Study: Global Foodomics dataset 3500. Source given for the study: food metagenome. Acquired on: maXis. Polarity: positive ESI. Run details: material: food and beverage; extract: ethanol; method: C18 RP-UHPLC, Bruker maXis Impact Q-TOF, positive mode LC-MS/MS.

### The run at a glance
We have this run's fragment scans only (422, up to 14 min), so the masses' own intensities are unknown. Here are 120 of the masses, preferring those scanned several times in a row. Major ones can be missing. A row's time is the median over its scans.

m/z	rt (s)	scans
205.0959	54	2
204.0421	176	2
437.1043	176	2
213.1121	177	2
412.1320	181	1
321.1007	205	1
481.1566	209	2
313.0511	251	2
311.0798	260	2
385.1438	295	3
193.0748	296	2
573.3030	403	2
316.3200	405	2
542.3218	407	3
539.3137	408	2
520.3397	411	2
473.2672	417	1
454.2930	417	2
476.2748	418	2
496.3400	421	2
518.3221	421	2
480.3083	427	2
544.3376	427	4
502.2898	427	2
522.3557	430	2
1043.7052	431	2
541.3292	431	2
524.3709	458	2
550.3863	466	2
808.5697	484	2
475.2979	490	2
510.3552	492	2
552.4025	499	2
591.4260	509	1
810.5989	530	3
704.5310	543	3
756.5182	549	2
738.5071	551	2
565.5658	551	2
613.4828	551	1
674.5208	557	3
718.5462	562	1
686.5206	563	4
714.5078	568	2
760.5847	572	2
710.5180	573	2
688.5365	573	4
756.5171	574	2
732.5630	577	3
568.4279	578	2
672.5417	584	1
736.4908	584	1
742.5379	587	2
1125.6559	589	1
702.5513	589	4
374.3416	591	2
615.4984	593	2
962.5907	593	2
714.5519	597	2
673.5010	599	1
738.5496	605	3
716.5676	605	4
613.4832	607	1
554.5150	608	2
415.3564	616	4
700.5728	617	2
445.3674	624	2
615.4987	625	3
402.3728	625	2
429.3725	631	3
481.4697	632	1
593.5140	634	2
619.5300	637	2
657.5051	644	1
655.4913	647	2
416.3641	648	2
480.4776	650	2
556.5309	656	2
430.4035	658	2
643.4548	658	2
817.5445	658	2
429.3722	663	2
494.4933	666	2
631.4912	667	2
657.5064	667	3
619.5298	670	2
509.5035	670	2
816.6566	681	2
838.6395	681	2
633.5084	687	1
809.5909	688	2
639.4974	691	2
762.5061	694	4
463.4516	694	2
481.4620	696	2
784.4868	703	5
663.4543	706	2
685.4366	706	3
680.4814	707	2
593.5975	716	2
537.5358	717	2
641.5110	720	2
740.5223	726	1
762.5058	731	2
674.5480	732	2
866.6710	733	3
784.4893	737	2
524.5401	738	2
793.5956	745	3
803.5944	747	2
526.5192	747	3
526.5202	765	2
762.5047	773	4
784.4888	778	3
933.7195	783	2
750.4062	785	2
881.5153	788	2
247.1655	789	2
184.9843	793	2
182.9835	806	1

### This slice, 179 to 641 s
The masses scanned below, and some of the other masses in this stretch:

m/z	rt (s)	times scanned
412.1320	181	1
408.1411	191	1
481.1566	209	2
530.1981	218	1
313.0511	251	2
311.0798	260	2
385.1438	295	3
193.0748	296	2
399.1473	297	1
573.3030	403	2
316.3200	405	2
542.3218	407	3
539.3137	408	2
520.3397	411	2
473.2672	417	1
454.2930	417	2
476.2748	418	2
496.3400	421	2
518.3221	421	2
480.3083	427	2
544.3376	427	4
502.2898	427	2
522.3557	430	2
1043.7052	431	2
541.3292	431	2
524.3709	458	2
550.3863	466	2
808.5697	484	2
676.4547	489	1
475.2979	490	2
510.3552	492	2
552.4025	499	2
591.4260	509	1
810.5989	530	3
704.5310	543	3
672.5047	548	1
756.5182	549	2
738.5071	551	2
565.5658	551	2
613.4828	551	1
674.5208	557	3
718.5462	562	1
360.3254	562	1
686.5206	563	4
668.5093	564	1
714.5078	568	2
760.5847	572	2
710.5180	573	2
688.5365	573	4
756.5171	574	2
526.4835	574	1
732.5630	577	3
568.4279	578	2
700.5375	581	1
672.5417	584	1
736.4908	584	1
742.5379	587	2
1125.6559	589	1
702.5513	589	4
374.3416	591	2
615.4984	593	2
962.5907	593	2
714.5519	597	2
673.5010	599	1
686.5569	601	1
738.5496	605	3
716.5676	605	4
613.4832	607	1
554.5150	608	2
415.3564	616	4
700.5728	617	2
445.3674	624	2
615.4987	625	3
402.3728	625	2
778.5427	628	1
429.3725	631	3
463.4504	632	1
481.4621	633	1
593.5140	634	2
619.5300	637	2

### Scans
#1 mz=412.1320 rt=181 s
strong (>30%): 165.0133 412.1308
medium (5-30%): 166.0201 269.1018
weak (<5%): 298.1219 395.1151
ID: [M+H]+ of C19H20F3N3O2S; a weak lead is CCCCCOc1ccc(NC(=S)NC(=O)c2cccnc2)cc1C(F)(F)F or something close to it. (p = 0.70).
Structure candidates for C19H20F3N3O2S [M+H]+, most likely first: 0.46 CCCCCOc1ccc(NC(=S)NC(=O)c2cccnc2)cc1C(F)(F)F | 0.54 none of these

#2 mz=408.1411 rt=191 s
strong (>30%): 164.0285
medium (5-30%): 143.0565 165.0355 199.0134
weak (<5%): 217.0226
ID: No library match. Candidate ion formulas, none certain: C19H26N3O3S2+, score 0.15; C18H22N3O8+, score 0.09.

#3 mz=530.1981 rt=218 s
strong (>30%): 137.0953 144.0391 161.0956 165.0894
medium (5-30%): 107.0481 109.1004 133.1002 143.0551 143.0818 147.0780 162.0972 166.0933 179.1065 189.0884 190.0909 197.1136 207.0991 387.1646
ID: Tentative composition C25H33NNaO10+. Another ion of the same compound would help confirm this. (p = 0.68).
Peak formulas, by exact mass: 107.0481: C7H7O+ | 109.1004: C8H13+ | 133.1002: C10H13+ | 137.0953: C9H13O+ | 147.0780: C8H12NaO+ | 161.0956: C11H13O+ | 165.0894: C10H13O2+ | 179.1065: C11H15O2+ | 197.1136: C9H18NaO3+

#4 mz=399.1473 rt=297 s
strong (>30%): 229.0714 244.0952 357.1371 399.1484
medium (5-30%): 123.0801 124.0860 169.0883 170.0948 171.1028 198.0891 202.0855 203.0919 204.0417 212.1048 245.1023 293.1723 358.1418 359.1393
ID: Ion C20H23N4O3S+, likely [M+H]+ of C20H22N4O3S; structure open. (p = 0.80).
Peak formulas, by exact mass: 123.0801: C8H11O+ | 124.0860: C6H10N3+ | 170.0948: C12H12N+ | 202.0855: C12H12NO2+ | 203.0919: C10H11N4O+ | 229.0714: C11H9N4O2+ | 244.0952: C14H14NO3+ | 245.1023: C12H13N4O2+ | 293.1723: C18H21N4+ | 357.1371: C18H21N4O2S+ (C2H2O lost) | 399.1484: C20H23N4O3S+ precursor
Structure candidates for C20H22N4O3S [M+H]+, most likely first: 0.17 CC(=O)c1cc(C)n(-c2ccc(S(=O)(=O)Nc3nc(C)cc(C)n3)cc2)c1C (in silico) | 0.83 none of these

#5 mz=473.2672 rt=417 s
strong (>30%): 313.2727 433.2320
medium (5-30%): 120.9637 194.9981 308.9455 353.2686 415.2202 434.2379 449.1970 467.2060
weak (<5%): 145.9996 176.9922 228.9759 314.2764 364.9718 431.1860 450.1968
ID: Tentative composition C22H43NaO7P+. Another ion of the same compound would help confirm this.

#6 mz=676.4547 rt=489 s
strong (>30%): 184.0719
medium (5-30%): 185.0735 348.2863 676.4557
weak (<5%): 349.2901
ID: Ion C35H67NO9P+, likely [M+H]+ of C35H66NO9P; structure open. (p = 0.75). Class: Glycerophospholipids.
Peak formulas, by exact mass: 184.0719: C5H15NO4P+ | 348.2863: C22H38NO2+ | 676.4557: C35H67NO9P+ precursor

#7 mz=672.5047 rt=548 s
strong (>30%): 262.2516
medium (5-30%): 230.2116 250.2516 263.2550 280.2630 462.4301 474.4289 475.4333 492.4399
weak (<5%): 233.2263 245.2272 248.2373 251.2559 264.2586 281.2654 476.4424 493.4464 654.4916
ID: Likely the lipid HexCer 31:2;O3 (C37H69NO9, [M+H]+). (p = 0.81).
Peak formulas, by exact mass: 230.2116: C13H28NO2+ | 233.2263: C17H29+ | 248.2373: C17H30N+ | 250.2516: C17H32N+ | 262.2516: C18H32N+ | 280.2630: C18H34NO+ | 462.4301: C30H56NO2+ | 474.4289: C31H56NO2+ | 476.4424: C31H58NO2+ | 492.4399: C31H58NO3+ | 654.4916: C37H68NO8+ (H2O lost)

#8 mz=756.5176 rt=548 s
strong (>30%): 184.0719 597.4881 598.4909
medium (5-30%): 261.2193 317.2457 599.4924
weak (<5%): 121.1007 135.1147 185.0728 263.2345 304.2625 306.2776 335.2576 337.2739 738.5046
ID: Tentatively the lipid PE 36:4;O (C41H74NO9P, [M+H]+). (p = 0.61).
Peak formulas, by exact mass: 184.0719: C5H15NO4P+ | 261.2193: C18H29O+ | 317.2457: C21H33O2+ | 597.4881: C39H65O4+

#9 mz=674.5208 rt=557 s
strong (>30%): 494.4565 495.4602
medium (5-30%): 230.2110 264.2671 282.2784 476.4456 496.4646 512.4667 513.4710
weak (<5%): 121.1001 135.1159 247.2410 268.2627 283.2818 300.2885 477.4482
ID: Ion C37H72NO9+, likely [M+H]+ of C37H71NO9; structure open. (p = 0.98). Class: Sphingolipids.
Peak formulas, by exact mass: 230.2110: C13H28NO2+ | 247.2410: C18H31+ | 264.2671: C18H34N+ | 282.2784: C18H36NO+ | 476.4456: C31H58NO2+ | 494.4565: C31H60NO3+ | 512.4667: C31H62NO4+

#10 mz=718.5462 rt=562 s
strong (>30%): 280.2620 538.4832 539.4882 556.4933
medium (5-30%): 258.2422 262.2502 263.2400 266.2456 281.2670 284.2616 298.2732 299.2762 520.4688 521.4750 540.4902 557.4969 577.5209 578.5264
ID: Tentatively the lipid HexCer 33:1;O4 (C39H75NO10, [M+H]+). (p = 0.62).
Peak formulas, by exact mass: 258.2422: C15H32NO2+ | 262.2502: C18H32N+ | 266.2456: C17H32NO+ | 280.2620: C18H34NO+ | 298.2732: C18H36NO2+ | 520.4688: C33H62NO3+ | 538.4832: C33H64NO4+ | 556.4933: C33H66NO5+

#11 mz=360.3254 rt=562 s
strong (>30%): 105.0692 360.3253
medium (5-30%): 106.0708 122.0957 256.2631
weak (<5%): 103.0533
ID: Likely C16 0 N-Acyl 2-phenylethylamine, CCCCCCCCCCCCCCCC(=O)NCCc1ccccc1 or a close isomer (C24H41NO, [M+H]+). (p = 0.80). Class: Fatty Acyls.
Peak formulas, by exact mass: 105.0692: C8H9+ | 122.0957: C8H12N+ | 256.2631: C16H34NO+ | 360.3253: C24H42NO+ precursor

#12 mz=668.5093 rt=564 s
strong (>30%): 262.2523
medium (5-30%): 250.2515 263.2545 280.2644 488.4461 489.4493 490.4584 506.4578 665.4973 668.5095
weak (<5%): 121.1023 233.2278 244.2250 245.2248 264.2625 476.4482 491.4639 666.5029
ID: Tentatively the lipid HexCer 32:3;O2 (C38H69NO8, [M+H]+). (p = 0.62).
Peak formulas, by exact mass: 244.2250: C14H30NO2+ | 250.2515: C17H32N+ | 262.2523: C18H32N+ | 488.4461: C32H58NO2+ | 490.4584: C32H60NO2+

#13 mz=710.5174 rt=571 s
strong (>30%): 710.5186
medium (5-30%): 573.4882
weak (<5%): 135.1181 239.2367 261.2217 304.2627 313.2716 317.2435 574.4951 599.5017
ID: Tentatively the lipid HexCer 32:1;O3 (C38H73NO9, [M+Na]+). Another ion of the same compound would help confirm this. (p = 0.51).
Peak formulas, by exact mass: 239.2367: C16H31O+ | 304.2627: C20H34NO+ | 313.2716: C19H37O3+ | 573.4882: C37H65O4+ | 710.5186: C38H73NNaO9+ precursor

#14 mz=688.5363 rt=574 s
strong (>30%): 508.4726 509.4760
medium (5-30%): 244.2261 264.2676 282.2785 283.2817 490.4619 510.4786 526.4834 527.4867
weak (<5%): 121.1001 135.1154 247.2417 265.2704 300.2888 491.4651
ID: Comes out with scan 13, and the two masses fit one molecule, C38H73NO9, as [M+Na]+ there and [M+H]+ here. Tentatively the lipid HexCer 32:1;O3 (C38H73NO9, [M+H]+). (p = 0.55).
Peak formulas, by exact mass: 244.2261: C14H30NO2+ | 264.2676: C18H34N+ | 282.2785: C18H36NO+ | 490.4619: C32H60NO2+ | 508.4726: C32H62NO3+ | 526.4834: C32H64NO4+

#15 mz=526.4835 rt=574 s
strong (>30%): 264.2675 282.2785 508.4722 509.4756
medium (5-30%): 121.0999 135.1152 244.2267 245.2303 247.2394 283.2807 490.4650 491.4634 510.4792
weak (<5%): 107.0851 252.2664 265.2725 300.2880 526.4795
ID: The ion is C32H64NO4+. (p = 1.00).
Peak formulas, by exact mass: 107.0851: C8H11+ | 121.0999: C9H13+ | 135.1152: C10H15+ | 244.2267: C14H30NO2+ | 247.2394: C18H31+ | 264.2675: C18H34N+ | 282.2785: C18H36NO+ | 508.4722: C32H62NO3+ (H2O lost) | 526.4795: C32H64NO4+ precursor

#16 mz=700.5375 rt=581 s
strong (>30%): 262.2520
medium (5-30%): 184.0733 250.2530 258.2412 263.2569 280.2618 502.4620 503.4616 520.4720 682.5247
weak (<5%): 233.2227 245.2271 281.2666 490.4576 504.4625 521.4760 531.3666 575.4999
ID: [M+H]+ of HexCer 33:2;O3, C39H73NO9. (p = 0.93).
Peak formulas, by exact mass: 250.2530: C17H32N+ | 258.2412: C15H32NO2+ | 262.2520: C18H32N+ | 280.2618: C18H34NO+ | 502.4620: C33H60NO2+ | 504.4625: C29H62NO5+ | 520.4720: C33H62NO3+ | 682.5247: C39H72NO8+ (H2O lost)

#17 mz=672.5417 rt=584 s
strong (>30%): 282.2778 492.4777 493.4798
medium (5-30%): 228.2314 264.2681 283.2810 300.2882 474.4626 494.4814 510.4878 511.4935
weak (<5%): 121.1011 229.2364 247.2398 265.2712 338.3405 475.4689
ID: Ion C38H74NO8+, likely [M+H]+ of C38H73NO8; structure open. (p = 1.00). Class: Sphingolipids.
Peak formulas, by exact mass: 228.2314: C14H30NO+ | 264.2681: C18H34N+ | 282.2778: C18H36NO+ | 300.2882: C18H38NO2+ | 338.3405: C22H44NO+ | 474.4626: C32H60NO+ | 492.4777: C32H62NO2+ | 510.4878: C32H64NO3+

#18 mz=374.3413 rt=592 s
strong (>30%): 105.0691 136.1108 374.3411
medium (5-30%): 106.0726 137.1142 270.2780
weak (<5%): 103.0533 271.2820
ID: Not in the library, but it fragments like C16 0 N-Acyl 2-phenylethylamine (CCCCCCCCCCCCCCCC(=O)NCCc1ccccc1) offset by +14.0157 = +CH2. Likely C25H43NO, observed as [M+H]+. Reads as one more CH2 (methylated form or homolog).
Peak formulas, by exact mass: 103.0533: C8H7+ | 105.0691: C8H9+ | 136.1108: C9H14N+ | 270.2780: C17H36NO+ | 374.3411: C25H44NO+ precursor

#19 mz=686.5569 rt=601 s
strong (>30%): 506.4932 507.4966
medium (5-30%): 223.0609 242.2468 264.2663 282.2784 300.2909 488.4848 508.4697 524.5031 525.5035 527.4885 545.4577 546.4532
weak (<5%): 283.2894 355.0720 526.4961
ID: Ion C39H76NO8+, likely [M+H]+ of C39H75NO8; structure open. (p = 1.00).
Peak formulas, by exact mass: 242.2468: C15H32NO+ | 264.2663: C18H34N+ | 282.2784: C18H36NO+ | 506.4932: C33H64NO2+ | 508.4697: C32H62NO3+ | 524.5031: C33H66NO3+ | 525.5035: C37H65O+ | 526.4961: C36H64NO+

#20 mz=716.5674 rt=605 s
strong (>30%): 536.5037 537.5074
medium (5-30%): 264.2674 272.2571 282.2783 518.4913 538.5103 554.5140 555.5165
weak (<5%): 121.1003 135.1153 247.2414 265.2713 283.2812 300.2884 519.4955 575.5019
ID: The ion is C40H78NO9+. (p = 0.99).
Peak formulas, by exact mass: 264.2674: C18H34N+ | 272.2571: C16H34NO2+ | 282.2783: C18H36NO+ | 518.4913: C34H64NO2+ | 536.5037: C34H66NO3+ | 554.5140: C34H68NO4+

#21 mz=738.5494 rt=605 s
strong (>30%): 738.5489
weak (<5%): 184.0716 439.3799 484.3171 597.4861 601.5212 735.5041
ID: Likely the lipid HexCer 34:1;O3 (C40H77NO9, [M+Na]+). Another ion of the same compound would help confirm this. (p = 0.80).
Peak formulas, by exact mass: 484.3171: C24H47NNaO7+ | 597.4861: C39H65O4+ | 738.5489: C40H77NNaO9+ precursor

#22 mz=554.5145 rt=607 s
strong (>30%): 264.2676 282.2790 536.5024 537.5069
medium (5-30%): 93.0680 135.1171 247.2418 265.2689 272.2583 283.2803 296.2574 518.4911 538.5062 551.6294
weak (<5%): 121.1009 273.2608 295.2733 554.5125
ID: The ion is C34H68NO4+. (p = 1.00). Class: Sphingolipids.
Peak formulas, by exact mass: 93.0680: C7H9+ | 121.1009: C9H13+ | 135.1171: C10H15+ | 247.2418: C18H31+ | 264.2676: C18H34N+ | 272.2583: C16H34NO2+ | 282.2790: C18H36NO+ | 296.2574: C18H34NO2+ | 518.4911: C34H64NO2+ (2 H2O lost) | 536.5024: C34H66NO3+ (H2O lost) | 554.5125: C34H68NO4+ precursor

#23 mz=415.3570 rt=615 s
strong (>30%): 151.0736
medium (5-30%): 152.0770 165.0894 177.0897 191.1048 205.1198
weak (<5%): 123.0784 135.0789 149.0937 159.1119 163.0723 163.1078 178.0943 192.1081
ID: Tentative composition C28H47O2+. (p = 0.87). Class: Prenol lipids.
Peak formulas, by exact mass: 123.0784: C8H11O+ | 151.0736: C9H11O2+ | 165.0894: C10H13O2+ | 177.0897: C11H13O2+ | 191.1048: C12H15O2+ | 205.1198: C13H17O2+
Structure candidates for C28H46O2 [M+H]+, most likely first: 0.28 CC(C)=CCCC(C)CCCC(C)CCCC1(C)CCc2cc(O)c(C)c(C)c2O1 | 0.13 CC(C)=CCCC(C)CCCC(C)CCCC1(C)CCc2c(C)c(O)cc(C)c2O1 | 0.59 none of these

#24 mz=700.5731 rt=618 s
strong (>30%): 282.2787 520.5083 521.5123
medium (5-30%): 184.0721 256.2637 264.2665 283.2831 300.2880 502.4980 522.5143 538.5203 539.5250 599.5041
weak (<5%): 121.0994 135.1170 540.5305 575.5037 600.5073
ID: Tentatively the lipid HexCer 34:1;O2 (C40H77NO8, [M+H]+). (p = 0.64).
Peak formulas, by exact mass: 121.0994: C9H13+ | 256.2637: C16H34NO+ | 264.2665: C18H34N+ | 282.2787: C18H36NO+ | 300.2880: C18H38NO2+ | 502.4980: C34H64NO+ | 520.5083: C34H66NO2+

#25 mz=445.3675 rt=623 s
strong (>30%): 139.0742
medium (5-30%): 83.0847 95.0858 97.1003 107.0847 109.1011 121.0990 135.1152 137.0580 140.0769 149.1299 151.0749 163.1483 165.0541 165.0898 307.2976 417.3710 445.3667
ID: The ion is C29H49O3+. (p = 0.98).
Peak formulas, by exact mass: 83.0847: C6H11+ | 95.0858: C7H11+ | 97.1003: C7H13+ | 107.0847: C8H11+ | 109.1011: C8H13+ | 135.1152: C10H15+ | 137.0580: C8H9O2+ | 139.0742: C8H11O2+ | 151.0749: C9H11O2+ | 163.1483: C12H19+ | 165.0541: C9H9O3+ | 165.0898: C10H13O2+ | 307.2976: C21H39O+ | 417.3710: C28H49O2+ (CO lost) | 445.3667: C29H49O3+ precursor
Structure candidates for C29H48O3 [M+H]+, most likely first: 0.08 Cc1c(C)c2c(c(C=O)c1O)CCC(C)(CCCC(C)CCCC(C)CCCC(C)C)O2 | 0.04 CC(=CCC1=C(C)C(=O)C2(C)OC2(C)C1=O)CCCC(C)CCCC(C)CCCC(C)C | 0.88 none of these

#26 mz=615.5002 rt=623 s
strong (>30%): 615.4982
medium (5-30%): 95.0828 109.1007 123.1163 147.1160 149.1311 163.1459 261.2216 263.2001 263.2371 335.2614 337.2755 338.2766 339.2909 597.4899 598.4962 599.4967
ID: The ion is C39H67O5+. (p = 0.99). Class: Glycerolipids.
Peak formulas, by exact mass: 109.1007: C8H13+ | 123.1163: C9H15+ | 147.1160: C11H15+ | 149.1311: C11H17+ | 163.1459: C12H19+ | 261.2216: C18H29O+ | 263.2001: C17H27O2+ | 263.2371: C18H31O+ | 615.4982: C39H67O5+ precursor

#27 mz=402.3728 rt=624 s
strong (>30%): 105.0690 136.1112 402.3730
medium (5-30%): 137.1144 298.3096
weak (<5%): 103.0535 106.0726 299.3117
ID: Ion C27H48NO+, likely [M+H]+ of C27H47NO; structure open. (p = 0.98).
Peak formulas, by exact mass: 105.0690: C8H9+ | 136.1112: C9H14N+ | 298.3096: C19H40NO+ | 402.3730: C27H48NO+ precursor
Structure candidates for C27H47NO [M+H]+, most likely first: 0.22 CCCCCCCCCCCCCCCCCC(=O)N(C)CCc1ccccc1 (in silico) | 0.78 none of these

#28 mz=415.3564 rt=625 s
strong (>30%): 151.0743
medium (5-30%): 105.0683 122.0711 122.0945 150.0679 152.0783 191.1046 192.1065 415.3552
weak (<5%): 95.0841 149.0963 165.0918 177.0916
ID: Tentative composition C28H47O2+. (p = 0.87). Class: Prenol lipids.
Peak formulas, by exact mass: 105.0683: C8H9+ | 151.0743: C9H11O2+ | 191.1046: C12H15O2+ | 415.3552: C28H47O2+ precursor
Structure candidates for C28H46O2 [M+H]+, most likely first: 0.28 CC(C)=CCCC(C)CCCC(C)CCCC1(C)CCc2cc(O)c(C)c(C)c2O1 | 0.13 CC(C)=CCCC(C)CCCC(C)CCCC1(C)CCc2c(C)c(O)cc(C)c2O1 | 0.59 none of these

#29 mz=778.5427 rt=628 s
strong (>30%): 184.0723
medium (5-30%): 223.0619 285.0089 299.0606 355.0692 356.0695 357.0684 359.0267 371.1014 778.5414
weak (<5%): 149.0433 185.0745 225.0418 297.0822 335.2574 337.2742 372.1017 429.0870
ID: Ion C44H77NO8P+, likely [M+H]+ of C44H76NO8P; structure open. (p = 0.94).
Peak formulas, by exact mass: 184.0723: C5H15NO4P+ | 355.0692: C19H16O5P+ | 778.5414: C44H77NO8P+ precursor

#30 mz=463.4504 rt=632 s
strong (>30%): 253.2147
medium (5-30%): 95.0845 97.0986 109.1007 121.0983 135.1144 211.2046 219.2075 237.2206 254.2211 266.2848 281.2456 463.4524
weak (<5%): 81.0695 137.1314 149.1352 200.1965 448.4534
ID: The ion is C31H59O2+. Another ion of the same compound would help confirm this. (p = 0.98).
Peak formulas, by exact mass: 95.0845: C7H11+ | 109.1007: C8H13+ | 211.2046: C14H27O+ | 219.2075: C16H27+ | 237.2206: C16H29O+ | 253.2147: C16H29O2+ | 281.2456: C18H33O2+ | 463.4524: C31H59O2+ precursor

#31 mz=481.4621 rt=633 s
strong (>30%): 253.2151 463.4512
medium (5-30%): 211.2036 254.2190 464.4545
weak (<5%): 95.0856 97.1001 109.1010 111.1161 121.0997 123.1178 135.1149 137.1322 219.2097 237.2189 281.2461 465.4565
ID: Ion C31H61O3+, likely [M+H]+ of C31H60O3; structure open. (p = 0.99). Class: Fatty Acyls.
Peak formulas, by exact mass: 135.1149: C10H15+ | 211.2036: C14H27O+ | 219.2097: C16H27+ | 253.2151: C16H29O2+ | 463.4512: C31H59O2+ (H2O lost)
Structure candidates for C31H60O3 [M+H]+, most likely first: 0.08 25-hydroxyhentriacontane-14,16-dione, CCCCCCCCCCCCCC(=O)CC(=O)CCCCCCCCC(O)CCCCCC | 0.03 CCCCCCCCCCCCCC(=O)CC(=O)CCCCCCCCCCCC(O)CCC (in silico) | 0.89 none of these

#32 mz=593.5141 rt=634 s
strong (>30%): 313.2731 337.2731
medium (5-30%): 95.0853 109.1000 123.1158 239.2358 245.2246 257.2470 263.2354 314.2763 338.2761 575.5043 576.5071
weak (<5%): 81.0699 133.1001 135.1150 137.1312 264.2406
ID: Tentative composition C37H69O5+.
Peak formulas, by exact mass: 81.0699: C6H9+ | 95.0853: C7H11+ | 109.1000: C8H13+ | 123.1158: C9H15+ | 239.2358: C16H31O+ | 245.2246: C18H29+ | 257.2470: C16H33O2+ | 263.2354: C18H31O+ | 313.2731: C19H37O3+ | 337.2731: C21H37O3+

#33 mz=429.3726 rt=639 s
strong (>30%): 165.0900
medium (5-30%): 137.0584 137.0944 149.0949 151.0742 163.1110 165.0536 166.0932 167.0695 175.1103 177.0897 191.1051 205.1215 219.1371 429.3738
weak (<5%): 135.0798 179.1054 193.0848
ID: Ion C29H49O2+, likely [M+H]+ of C29H48O2; structure open. (p = 0.71). Class: Prenol lipids.
Peak formulas, by exact mass: 135.0798: C9H11O+ | 137.0584: C8H9O2+ | 137.0944: C9H13O+ | 149.0949: C10H13O+ | 151.0742: C9H11O2+ | 163.1110: C11H15O+ | 165.0900: C10H13O2+ | 175.1103: C12H15O+ | 177.0897: C11H13O2+ | 179.1054: C11H15O2+ | 191.1051: C12H15O2+ | 205.1215: C13H17O2+ | 219.1371: C14H19O2+ | 429.3738: C29H49O2+ precursor

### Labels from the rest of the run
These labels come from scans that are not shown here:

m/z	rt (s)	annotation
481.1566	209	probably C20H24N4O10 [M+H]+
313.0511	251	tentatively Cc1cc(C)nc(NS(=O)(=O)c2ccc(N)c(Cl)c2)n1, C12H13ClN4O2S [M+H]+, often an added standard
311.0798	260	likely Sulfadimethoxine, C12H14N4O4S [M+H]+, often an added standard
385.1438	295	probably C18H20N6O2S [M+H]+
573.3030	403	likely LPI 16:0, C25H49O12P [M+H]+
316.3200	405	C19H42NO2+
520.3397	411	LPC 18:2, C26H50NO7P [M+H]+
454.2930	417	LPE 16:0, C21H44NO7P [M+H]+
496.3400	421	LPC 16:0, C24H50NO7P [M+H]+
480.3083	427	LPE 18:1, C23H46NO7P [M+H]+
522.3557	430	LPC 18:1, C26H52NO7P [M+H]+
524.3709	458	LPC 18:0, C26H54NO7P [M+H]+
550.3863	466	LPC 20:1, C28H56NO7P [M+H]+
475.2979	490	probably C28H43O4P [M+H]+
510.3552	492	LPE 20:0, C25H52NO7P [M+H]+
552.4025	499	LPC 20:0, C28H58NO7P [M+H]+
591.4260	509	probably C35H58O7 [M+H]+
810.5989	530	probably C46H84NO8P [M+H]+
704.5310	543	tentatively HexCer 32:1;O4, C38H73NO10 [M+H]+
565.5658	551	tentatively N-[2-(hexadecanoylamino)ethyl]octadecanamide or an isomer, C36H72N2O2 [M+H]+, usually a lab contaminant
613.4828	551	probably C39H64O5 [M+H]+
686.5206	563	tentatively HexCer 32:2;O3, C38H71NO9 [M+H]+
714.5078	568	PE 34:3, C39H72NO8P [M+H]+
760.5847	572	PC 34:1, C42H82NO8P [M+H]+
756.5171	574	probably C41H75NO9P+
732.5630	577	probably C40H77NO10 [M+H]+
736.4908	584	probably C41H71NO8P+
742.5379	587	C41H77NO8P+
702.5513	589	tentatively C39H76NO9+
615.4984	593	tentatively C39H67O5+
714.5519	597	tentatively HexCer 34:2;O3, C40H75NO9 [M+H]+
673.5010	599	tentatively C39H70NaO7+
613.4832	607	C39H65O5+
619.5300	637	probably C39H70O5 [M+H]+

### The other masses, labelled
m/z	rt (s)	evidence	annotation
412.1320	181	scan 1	tentatively CCCCCOc1ccc(NC(=S)NC(=O)c2cccnc2)cc1C(F)(F)F or an isomer, C19H20F3N3O2S [M+H]+
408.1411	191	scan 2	unknown
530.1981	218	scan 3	tentatively C25H33NNaO10+
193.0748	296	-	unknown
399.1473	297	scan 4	probably C20H22N4O3S [M+H]+
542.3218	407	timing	probably [M+Na]+ of the molecule that gives 520.3397 (LPC 18:2)
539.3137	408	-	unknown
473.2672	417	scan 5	tentatively C22H43NaO7P+
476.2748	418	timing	probably [M+Na]+ of the molecule that gives 454.2930 (LPE 16:0)
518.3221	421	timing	probably [M+Na]+ of the molecule that gives 496.3400 (LPC 16:0)
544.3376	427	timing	probably [M+Na]+ of the molecule that gives 522.3557 (LPC 18:1)
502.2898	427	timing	probably [M+Na]+ of the molecule that gives 480.3083 (LPE 18:1)
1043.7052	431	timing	probably [2M+H]+ of the molecule that gives 522.3557 (LPC 18:1)
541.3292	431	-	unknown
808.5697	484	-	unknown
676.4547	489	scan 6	probably C35H66NO9P [M+H]+
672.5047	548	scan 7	likely HexCer 31:2;O3, C37H69NO9 [M+H]+
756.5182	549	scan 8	tentatively PE 36:4;O, C41H74NO9P [M+H]+
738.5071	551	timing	probably [M+H-H2O]+ of the molecule that gives 756.5182 (tentatively PE 36:4;O)
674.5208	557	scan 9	probably C37H71NO9 [M+H]+
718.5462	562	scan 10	tentatively HexCer 33:1;O4, C39H75NO10 [M+H]+
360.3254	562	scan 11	likely C16 0 N-Acyl 2-phenylethylamine or an isomer, C24H41NO [M+H]+
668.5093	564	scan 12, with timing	tentatively HexCer 32:3;O2, C38H69NO8 [M+H]+, though it may just be [M+H-H2O]+ of the molecule that gives 686.5206 (tentatively HexCer 32:2;O3)
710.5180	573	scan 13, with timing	probably [M+Na]+ of the molecule that gives 688.5365 (tentatively HexCer 32:1;O3)
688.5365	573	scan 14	tentatively HexCer 32:1;O3, C38H73NO9 [M+H]+
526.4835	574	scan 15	C32H64NO4+
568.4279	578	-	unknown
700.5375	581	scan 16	HexCer 33:2;O3, C39H73NO9 [M+H]+
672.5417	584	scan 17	probably C38H73NO8 [M+H]+
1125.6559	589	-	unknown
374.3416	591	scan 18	probably C25H43NO [M+H]+
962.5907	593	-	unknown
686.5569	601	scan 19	probably C39H75NO8 [M+H]+
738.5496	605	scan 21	likely HexCer 34:1;O3, C40H77NO9 [M+Na]+
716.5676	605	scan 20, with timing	probably [M+H]+ of the molecule that gives 738.5496 (likely HexCer 34:1;O3)
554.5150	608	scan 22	C34H68NO4+
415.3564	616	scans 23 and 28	tentatively C28H47O2+
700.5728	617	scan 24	tentatively HexCer 34:1;O2, C40H77NO8 [M+H]+
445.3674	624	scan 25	C29H49O3+
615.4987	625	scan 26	C39H67O5+
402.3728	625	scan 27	probably C27H47NO [M+H]+
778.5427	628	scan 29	probably C44H76NO8P [M+H]+
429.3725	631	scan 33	probably C29H48O2 [M+H]+
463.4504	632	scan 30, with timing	probably [M+H-H2O]+ of the molecule that gives 481.4621 (C31H60O3)
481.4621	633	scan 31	probably C31H60O3 [M+H]+
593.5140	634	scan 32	tentatively C37H69O5+

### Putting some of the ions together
- At 411 s, 2 masses probably come from one molecule, LPC 18:2 (C26H50NO7P): 520.3397 [M+H]+ and 542.3218 [M+Na]+.
- At 417 s, 2 masses probably come from one molecule, LPE 16:0 (C21H44NO7P): 454.2930 [M+H]+ and 476.2748 [M+Na]+.
- At 421 s, 2 masses probably come from one molecule, LPC 16:0 (C24H50NO7P): 496.3400 [M+H]+ and 518.3221 [M+Na]+.
- At 427 s, 2 masses probably come from one molecule, LPE 18:1 (C23H46NO7P): 480.3083 [M+H]+ and 502.2898 [M+Na]+.
- At 430 s, 3 masses probably come from one molecule, LPC 18:1 (C26H52NO7P): 522.3557 [M+H]+, 544.3376 [M+Na]+ and 1043.7052 [2M+H]+.
- At 549 s, 2 masses probably come from one molecule, tentatively PE 36:4;O (C41H74NO9P): 756.5182 [M+H]+ and 738.5071 [M+H-H2O]+.
- At 573 s, 2 masses probably come from one molecule, tentatively HexCer 32:1;O3 (C38H73NO9): 688.5365 [M+H]+ and 710.5180 [M+Na]+.
- At 605 s, 2 masses probably come from one molecule, likely HexCer 34:1;O3 (C40H77NO9): 738.5496 [M+Na]+ and 716.5676 [M+H]+.
- At 633 s, 2 masses probably come from one molecule, C31H60O3: 481.4621 [M+H]+ and 463.4504 [M+H-H2O]+.